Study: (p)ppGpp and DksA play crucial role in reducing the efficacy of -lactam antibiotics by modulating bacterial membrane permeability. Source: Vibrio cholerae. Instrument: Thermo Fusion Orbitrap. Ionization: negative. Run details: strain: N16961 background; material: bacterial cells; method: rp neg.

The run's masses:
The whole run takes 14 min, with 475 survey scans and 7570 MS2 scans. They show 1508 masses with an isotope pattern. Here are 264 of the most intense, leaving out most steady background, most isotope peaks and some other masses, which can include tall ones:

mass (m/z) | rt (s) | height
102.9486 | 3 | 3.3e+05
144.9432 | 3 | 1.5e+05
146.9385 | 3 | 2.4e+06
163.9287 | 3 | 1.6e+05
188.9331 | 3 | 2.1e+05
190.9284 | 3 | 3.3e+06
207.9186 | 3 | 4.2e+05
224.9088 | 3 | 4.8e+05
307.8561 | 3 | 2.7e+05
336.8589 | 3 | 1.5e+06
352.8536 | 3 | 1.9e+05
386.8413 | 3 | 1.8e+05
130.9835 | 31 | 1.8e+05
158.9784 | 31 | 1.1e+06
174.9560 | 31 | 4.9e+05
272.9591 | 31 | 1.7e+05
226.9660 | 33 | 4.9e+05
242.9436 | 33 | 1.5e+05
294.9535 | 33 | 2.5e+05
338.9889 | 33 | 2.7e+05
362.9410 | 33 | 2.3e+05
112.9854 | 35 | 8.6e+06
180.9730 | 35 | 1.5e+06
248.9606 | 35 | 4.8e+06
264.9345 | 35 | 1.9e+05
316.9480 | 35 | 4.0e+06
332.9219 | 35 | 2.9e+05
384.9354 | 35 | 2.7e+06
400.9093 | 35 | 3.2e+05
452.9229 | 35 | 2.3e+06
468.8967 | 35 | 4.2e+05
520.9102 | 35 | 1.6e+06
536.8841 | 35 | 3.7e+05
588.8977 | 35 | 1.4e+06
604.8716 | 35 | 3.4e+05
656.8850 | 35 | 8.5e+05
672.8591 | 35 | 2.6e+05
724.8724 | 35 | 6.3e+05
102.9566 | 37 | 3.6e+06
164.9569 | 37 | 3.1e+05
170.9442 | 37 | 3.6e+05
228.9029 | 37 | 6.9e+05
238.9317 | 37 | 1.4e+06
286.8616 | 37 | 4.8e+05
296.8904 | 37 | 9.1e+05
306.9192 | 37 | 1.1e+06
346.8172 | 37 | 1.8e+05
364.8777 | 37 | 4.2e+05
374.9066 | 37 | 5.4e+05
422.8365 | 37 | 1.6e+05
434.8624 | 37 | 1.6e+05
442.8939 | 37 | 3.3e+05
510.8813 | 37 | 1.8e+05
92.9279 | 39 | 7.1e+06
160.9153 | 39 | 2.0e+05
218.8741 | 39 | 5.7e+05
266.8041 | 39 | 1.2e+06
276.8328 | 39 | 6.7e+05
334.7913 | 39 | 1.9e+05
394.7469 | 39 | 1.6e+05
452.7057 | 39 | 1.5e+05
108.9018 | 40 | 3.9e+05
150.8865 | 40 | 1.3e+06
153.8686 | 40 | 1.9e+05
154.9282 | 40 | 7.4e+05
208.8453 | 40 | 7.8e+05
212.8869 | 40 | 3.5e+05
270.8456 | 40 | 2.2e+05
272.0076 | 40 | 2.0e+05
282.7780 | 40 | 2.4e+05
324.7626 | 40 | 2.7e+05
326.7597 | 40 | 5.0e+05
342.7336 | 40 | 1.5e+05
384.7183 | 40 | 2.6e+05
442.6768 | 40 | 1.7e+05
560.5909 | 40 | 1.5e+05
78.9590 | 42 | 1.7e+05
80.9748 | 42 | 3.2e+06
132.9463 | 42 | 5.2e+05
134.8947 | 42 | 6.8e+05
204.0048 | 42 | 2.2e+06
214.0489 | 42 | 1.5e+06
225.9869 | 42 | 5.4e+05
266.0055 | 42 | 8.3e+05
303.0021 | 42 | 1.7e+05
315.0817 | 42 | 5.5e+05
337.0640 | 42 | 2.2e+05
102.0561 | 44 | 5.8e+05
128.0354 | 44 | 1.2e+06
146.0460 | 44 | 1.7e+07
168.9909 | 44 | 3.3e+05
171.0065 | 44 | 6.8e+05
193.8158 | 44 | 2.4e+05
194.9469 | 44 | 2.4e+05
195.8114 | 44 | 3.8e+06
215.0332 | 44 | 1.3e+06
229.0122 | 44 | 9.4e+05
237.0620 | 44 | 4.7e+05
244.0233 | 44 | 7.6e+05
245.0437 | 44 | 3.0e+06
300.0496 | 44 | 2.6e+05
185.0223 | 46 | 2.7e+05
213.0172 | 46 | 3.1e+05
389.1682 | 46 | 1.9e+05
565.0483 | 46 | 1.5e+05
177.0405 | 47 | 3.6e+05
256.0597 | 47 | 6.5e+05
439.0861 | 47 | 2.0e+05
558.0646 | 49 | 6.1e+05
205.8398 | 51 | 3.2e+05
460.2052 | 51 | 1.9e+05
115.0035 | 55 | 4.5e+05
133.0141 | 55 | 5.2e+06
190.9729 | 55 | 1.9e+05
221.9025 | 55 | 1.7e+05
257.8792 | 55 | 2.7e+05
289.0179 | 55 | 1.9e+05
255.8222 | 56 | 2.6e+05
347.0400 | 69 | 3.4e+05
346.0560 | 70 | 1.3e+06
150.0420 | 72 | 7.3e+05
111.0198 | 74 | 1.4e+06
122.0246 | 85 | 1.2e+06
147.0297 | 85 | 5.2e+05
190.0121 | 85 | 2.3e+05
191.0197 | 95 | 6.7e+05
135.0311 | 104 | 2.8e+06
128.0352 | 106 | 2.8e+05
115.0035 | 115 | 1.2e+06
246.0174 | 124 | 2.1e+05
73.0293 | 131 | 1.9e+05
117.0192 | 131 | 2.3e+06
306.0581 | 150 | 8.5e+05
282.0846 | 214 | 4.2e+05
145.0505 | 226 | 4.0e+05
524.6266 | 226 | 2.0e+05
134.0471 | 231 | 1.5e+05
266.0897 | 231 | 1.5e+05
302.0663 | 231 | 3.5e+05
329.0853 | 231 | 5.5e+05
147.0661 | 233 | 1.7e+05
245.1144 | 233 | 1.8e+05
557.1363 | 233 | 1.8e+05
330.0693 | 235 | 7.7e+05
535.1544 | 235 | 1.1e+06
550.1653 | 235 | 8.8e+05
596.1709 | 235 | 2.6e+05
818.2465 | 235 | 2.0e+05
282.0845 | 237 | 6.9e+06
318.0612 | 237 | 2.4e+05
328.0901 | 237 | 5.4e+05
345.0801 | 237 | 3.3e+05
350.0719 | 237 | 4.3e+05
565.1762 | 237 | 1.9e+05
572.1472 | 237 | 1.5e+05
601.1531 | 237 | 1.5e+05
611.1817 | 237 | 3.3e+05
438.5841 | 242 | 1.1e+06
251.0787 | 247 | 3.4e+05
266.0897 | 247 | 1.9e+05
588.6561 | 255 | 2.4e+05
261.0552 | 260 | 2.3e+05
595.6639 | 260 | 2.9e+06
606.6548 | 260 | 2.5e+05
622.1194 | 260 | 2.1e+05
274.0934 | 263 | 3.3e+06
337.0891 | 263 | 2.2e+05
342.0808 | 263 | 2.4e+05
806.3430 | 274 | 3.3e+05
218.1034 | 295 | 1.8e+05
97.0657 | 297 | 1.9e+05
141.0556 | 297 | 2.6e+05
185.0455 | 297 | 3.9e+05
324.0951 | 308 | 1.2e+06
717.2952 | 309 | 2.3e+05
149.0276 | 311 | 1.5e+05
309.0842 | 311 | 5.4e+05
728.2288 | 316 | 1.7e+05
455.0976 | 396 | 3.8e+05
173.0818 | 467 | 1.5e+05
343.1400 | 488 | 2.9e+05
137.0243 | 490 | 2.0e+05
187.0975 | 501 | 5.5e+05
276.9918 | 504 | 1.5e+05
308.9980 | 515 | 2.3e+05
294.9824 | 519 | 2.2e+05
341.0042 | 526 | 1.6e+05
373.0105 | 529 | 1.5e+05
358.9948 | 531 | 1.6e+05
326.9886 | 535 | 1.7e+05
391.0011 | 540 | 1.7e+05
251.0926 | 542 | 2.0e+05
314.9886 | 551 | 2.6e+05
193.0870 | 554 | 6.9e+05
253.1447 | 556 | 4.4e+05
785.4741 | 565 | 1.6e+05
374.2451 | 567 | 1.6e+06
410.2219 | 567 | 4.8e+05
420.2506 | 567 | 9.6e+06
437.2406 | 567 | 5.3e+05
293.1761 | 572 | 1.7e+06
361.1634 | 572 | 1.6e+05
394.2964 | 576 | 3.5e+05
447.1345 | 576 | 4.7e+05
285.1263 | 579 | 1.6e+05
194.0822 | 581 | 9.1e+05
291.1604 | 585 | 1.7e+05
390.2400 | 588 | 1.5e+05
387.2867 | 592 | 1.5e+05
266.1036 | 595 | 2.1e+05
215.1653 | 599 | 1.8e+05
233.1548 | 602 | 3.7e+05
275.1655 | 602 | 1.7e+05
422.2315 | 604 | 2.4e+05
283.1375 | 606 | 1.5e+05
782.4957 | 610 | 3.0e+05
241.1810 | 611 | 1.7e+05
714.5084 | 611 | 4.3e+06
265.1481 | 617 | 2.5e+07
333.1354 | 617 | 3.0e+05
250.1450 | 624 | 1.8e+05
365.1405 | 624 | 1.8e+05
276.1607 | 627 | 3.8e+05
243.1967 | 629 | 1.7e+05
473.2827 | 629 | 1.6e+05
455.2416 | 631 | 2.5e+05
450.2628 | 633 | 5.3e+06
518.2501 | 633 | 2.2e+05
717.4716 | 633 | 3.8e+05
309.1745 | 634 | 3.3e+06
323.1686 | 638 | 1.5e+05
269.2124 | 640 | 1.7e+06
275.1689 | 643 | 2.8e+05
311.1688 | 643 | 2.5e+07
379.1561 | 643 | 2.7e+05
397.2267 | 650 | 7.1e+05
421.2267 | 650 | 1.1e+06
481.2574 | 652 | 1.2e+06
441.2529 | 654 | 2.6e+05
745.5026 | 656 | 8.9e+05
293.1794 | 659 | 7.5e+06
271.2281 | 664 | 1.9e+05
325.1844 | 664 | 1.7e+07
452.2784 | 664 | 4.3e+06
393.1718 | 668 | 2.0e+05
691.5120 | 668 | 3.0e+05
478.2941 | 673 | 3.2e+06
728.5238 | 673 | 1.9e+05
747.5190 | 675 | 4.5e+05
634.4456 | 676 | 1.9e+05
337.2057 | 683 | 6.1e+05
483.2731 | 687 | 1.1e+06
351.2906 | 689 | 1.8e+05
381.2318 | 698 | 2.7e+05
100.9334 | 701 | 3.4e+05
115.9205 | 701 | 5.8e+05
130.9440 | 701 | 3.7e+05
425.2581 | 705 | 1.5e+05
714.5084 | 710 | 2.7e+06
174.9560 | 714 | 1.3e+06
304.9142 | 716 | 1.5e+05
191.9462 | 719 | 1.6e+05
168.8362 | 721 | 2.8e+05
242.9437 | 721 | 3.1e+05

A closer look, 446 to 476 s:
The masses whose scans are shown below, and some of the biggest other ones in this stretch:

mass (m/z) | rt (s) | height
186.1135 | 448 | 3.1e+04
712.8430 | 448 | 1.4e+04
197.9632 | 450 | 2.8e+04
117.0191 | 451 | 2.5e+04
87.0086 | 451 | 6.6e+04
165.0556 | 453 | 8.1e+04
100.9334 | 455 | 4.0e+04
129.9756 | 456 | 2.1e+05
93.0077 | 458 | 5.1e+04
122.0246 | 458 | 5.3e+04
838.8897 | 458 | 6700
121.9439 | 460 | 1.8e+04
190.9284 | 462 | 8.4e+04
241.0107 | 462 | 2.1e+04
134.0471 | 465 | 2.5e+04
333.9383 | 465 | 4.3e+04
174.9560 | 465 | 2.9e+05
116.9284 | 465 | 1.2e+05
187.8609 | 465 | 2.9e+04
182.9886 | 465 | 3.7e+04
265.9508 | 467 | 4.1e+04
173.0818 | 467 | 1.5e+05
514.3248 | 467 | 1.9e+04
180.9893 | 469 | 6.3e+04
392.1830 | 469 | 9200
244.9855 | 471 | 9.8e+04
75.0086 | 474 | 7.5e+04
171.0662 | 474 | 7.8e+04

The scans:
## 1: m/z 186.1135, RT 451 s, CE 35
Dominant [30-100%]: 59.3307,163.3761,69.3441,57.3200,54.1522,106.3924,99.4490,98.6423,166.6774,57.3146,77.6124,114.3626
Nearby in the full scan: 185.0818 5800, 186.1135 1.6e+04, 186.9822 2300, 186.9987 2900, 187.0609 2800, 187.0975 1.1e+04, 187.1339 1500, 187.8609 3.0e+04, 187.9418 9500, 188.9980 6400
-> Ion formula probably C9H16NO3-. A better scan would help confirm this. Much of the strong signal is not assigned to this ion.

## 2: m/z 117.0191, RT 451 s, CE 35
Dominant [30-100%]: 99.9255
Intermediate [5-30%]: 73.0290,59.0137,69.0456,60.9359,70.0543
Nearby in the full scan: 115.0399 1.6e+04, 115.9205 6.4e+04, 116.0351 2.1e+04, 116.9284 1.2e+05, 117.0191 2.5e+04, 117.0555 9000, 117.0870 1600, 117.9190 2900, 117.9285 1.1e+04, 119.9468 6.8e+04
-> The ion is C4H5O4-. The spectrum may be mixed.

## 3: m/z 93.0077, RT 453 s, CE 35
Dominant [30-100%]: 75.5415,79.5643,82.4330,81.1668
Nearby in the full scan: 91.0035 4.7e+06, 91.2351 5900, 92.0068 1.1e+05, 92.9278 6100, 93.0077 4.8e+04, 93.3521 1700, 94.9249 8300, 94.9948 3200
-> Reads as inorganic or metal-containing ion. A better scan would help confirm this.

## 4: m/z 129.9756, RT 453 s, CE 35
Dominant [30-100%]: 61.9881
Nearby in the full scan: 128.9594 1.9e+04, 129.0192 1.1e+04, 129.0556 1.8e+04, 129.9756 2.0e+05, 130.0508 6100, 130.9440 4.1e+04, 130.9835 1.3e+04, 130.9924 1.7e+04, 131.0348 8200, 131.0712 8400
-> Reads as inorganic or metal-containing ion. A better scan would help confirm this.

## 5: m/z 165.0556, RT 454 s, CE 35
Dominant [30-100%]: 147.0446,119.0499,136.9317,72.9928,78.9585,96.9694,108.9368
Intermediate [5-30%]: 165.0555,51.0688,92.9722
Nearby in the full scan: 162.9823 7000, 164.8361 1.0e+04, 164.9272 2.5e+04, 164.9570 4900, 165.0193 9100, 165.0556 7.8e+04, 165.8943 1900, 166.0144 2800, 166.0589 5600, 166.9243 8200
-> The ion is C9H9O3-. A better scan would help confirm this.

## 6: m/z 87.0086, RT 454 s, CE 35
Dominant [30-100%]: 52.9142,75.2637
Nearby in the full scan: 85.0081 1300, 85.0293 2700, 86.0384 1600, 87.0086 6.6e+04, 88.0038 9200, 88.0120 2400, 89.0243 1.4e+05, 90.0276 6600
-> The ion is C3H3O3-. Possibly formed in the source. Much of the strong signal is not assigned to this ion.

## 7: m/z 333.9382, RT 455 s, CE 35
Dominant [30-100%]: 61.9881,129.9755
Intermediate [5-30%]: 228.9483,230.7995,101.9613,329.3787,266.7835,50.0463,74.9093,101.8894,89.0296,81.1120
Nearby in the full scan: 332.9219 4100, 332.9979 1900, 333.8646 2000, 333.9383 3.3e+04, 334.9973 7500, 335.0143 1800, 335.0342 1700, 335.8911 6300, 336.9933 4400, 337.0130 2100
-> Likely salt cluster ion: C4NO7F6Na2-. A better scan would help confirm this.

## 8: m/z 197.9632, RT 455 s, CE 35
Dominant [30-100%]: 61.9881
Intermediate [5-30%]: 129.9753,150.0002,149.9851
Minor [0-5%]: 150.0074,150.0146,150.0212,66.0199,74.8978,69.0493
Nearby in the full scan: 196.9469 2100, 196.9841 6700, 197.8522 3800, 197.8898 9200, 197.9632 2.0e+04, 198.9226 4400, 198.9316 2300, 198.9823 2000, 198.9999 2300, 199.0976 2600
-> Tentative formulas, best first: C3H5NO5PS- 0.18.

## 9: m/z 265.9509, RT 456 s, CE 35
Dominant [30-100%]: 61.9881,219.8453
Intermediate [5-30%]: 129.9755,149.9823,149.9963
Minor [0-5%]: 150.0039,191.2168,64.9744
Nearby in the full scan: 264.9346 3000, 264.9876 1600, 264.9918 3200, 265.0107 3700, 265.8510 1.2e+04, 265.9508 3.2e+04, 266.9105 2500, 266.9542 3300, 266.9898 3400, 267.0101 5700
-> Likely salt cluster ion: C3H3NO9Na3-.

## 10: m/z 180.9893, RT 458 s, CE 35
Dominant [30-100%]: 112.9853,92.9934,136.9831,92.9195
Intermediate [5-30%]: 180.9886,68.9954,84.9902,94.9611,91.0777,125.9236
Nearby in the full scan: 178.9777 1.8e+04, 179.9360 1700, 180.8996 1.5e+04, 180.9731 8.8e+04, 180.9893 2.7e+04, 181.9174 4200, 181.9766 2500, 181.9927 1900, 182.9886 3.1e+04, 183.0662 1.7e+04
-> Reads as inorganic or metal-containing ion. The spectrum may be mixed.

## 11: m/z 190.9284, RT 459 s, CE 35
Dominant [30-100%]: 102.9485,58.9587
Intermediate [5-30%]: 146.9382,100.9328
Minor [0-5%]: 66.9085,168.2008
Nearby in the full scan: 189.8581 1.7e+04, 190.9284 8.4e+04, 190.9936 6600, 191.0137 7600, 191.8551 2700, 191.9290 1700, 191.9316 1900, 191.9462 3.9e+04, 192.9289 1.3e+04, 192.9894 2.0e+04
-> Reads as inorganic or metal-containing ion.

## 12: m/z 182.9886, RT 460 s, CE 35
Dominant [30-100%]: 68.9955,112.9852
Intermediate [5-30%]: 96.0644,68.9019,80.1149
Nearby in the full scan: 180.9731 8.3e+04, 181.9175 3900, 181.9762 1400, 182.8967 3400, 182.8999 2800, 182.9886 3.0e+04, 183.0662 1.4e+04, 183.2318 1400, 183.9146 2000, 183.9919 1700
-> Ion formula probably C3HF6O2-.
Peak assignments:
- 68.9955: CF3- (loss of C2HF3O2)
- 112.9852: C2F3O2- (loss of CHF3)

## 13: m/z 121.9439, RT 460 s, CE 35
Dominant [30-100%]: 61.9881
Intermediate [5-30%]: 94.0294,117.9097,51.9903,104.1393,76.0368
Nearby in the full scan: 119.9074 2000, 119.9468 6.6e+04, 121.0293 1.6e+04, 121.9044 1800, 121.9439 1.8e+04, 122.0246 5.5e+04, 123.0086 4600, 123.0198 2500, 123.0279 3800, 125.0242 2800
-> Reads as inorganic or metal-containing ion. A better scan would help confirm this. The spectrum may be mixed.

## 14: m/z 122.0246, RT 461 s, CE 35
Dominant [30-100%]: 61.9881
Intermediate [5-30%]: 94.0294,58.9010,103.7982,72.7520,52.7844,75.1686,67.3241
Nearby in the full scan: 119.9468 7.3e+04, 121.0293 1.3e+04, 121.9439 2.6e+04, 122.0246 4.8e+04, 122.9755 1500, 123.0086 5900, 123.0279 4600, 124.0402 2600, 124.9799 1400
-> Ion formula probably C6H4NO2-. A better scan would help confirm this. Much of the strong signal is not assigned to this ion.

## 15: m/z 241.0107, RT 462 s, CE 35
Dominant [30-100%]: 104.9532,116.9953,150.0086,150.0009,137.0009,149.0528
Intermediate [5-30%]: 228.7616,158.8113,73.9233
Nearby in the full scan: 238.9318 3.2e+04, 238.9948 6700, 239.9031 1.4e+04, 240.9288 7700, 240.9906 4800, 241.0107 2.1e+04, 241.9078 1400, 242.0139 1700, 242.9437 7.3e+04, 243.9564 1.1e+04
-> Ion formula probably C6H4F7O2-. This spectrum alone may not be enough to confirm it. Much of the strong signal is not assigned to this ion.

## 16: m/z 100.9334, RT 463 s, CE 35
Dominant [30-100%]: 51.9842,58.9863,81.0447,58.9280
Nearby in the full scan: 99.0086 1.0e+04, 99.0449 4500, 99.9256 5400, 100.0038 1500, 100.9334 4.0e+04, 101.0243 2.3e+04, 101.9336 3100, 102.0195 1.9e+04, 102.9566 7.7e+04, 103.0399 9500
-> Reads as inorganic or metal-containing ion.

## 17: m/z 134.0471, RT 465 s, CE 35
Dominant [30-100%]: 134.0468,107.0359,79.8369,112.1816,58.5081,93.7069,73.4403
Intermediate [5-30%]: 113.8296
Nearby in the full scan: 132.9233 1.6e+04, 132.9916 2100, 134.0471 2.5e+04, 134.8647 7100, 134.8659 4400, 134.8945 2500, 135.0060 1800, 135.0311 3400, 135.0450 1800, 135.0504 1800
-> Ion formula probably C5H4N5-. A better scan would help confirm this. Much of the strong signal is not assigned to this ion.

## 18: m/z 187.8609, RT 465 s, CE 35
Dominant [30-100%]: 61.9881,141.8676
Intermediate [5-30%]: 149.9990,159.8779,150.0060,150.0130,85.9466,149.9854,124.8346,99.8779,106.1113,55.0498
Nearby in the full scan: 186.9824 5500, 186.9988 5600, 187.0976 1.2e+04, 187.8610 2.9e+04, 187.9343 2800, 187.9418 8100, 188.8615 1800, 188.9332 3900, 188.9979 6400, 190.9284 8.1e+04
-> Reads as inorganic or metal-containing ion. A better scan would help confirm this.

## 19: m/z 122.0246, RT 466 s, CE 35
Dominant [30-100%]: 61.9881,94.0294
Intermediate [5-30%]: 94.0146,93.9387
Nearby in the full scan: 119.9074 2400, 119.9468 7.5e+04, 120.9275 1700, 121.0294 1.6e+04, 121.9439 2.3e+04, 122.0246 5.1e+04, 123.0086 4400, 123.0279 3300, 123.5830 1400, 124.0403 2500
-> Ion formula probably C6H4NO2-. A better scan would help confirm this. Much of the strong signal is not assigned to this ion.

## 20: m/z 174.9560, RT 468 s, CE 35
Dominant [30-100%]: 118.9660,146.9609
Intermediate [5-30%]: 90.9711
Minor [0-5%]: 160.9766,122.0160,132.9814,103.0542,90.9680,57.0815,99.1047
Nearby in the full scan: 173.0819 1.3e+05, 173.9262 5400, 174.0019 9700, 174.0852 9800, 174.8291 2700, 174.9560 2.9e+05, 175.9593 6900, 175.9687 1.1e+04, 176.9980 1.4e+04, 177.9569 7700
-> Likely calcium adduct ion: CaC3H3O6-.

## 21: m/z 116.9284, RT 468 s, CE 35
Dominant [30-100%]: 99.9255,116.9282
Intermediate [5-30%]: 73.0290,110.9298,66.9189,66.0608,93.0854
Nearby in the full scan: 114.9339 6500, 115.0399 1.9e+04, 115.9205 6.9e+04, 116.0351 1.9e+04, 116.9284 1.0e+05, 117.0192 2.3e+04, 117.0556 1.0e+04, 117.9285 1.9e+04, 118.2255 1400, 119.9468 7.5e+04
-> Reads as inorganic or metal-containing ion.

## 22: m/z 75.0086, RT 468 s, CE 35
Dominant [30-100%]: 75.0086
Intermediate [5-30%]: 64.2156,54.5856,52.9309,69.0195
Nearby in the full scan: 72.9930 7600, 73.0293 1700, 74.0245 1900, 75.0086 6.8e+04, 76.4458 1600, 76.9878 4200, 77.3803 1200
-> The ion is C2H3O3-. Possibly formed in the source.

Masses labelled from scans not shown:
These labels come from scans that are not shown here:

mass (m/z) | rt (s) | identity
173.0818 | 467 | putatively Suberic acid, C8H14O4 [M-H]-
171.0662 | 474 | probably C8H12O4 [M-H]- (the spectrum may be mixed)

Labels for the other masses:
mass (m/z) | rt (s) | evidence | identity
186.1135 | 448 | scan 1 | tentatively C9H16NO3- (the spectrum may be mixed)
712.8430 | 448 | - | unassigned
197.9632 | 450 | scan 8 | unassigned
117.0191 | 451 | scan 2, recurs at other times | probably C4H5O4- (the spectrum may be mixed) (perhaps background, or a peak's tail)
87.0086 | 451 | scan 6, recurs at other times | probably C3H3O3- (the spectrum may be mixed) (perhaps background, or a peak's tail)
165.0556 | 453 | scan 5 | probably C9H9O3-
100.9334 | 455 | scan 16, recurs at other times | probably an inorganic or metal-containing ion (perhaps background, or a peak's tail)
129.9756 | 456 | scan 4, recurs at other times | probably an inorganic or metal-containing ion (perhaps background, or a peak's tail)
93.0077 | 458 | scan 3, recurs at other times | probably an inorganic or metal-containing ion (perhaps background, or a peak's tail)
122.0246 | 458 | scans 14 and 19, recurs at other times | tentatively C6H4NO2- (the spectrum may be mixed) (perhaps background, or a peak's tail)
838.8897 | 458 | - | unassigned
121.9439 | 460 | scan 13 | probably an inorganic or metal-containing ion
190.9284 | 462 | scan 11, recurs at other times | probably an inorganic or metal-containing ion (perhaps background, or a peak's tail)
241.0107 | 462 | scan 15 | tentatively C6H4F7O2- (the spectrum may be mixed)
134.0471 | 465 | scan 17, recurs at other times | tentatively C5H4N5- (the spectrum may be mixed) (perhaps background, or a peak's tail)
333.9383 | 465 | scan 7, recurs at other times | probably a salt cluster ion (perhaps background, or a peak's tail)
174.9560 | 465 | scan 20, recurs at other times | probably a calcium adduct ion (perhaps background, or a peak's tail)
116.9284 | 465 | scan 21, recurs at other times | probably an inorganic or metal-containing ion (perhaps background, or a peak's tail)
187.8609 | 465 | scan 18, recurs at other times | probably an inorganic or metal-containing ion (perhaps background, or a peak's tail)
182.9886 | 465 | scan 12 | tentatively C3HF6O2-
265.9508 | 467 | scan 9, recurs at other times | probably a salt cluster ion (perhaps background, or a peak's tail)
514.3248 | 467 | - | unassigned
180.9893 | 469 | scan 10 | probably an inorganic or metal-containing ion
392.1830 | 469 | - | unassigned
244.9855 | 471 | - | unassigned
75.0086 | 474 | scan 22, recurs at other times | probably C2H3O3- (perhaps background, or a peak's tail)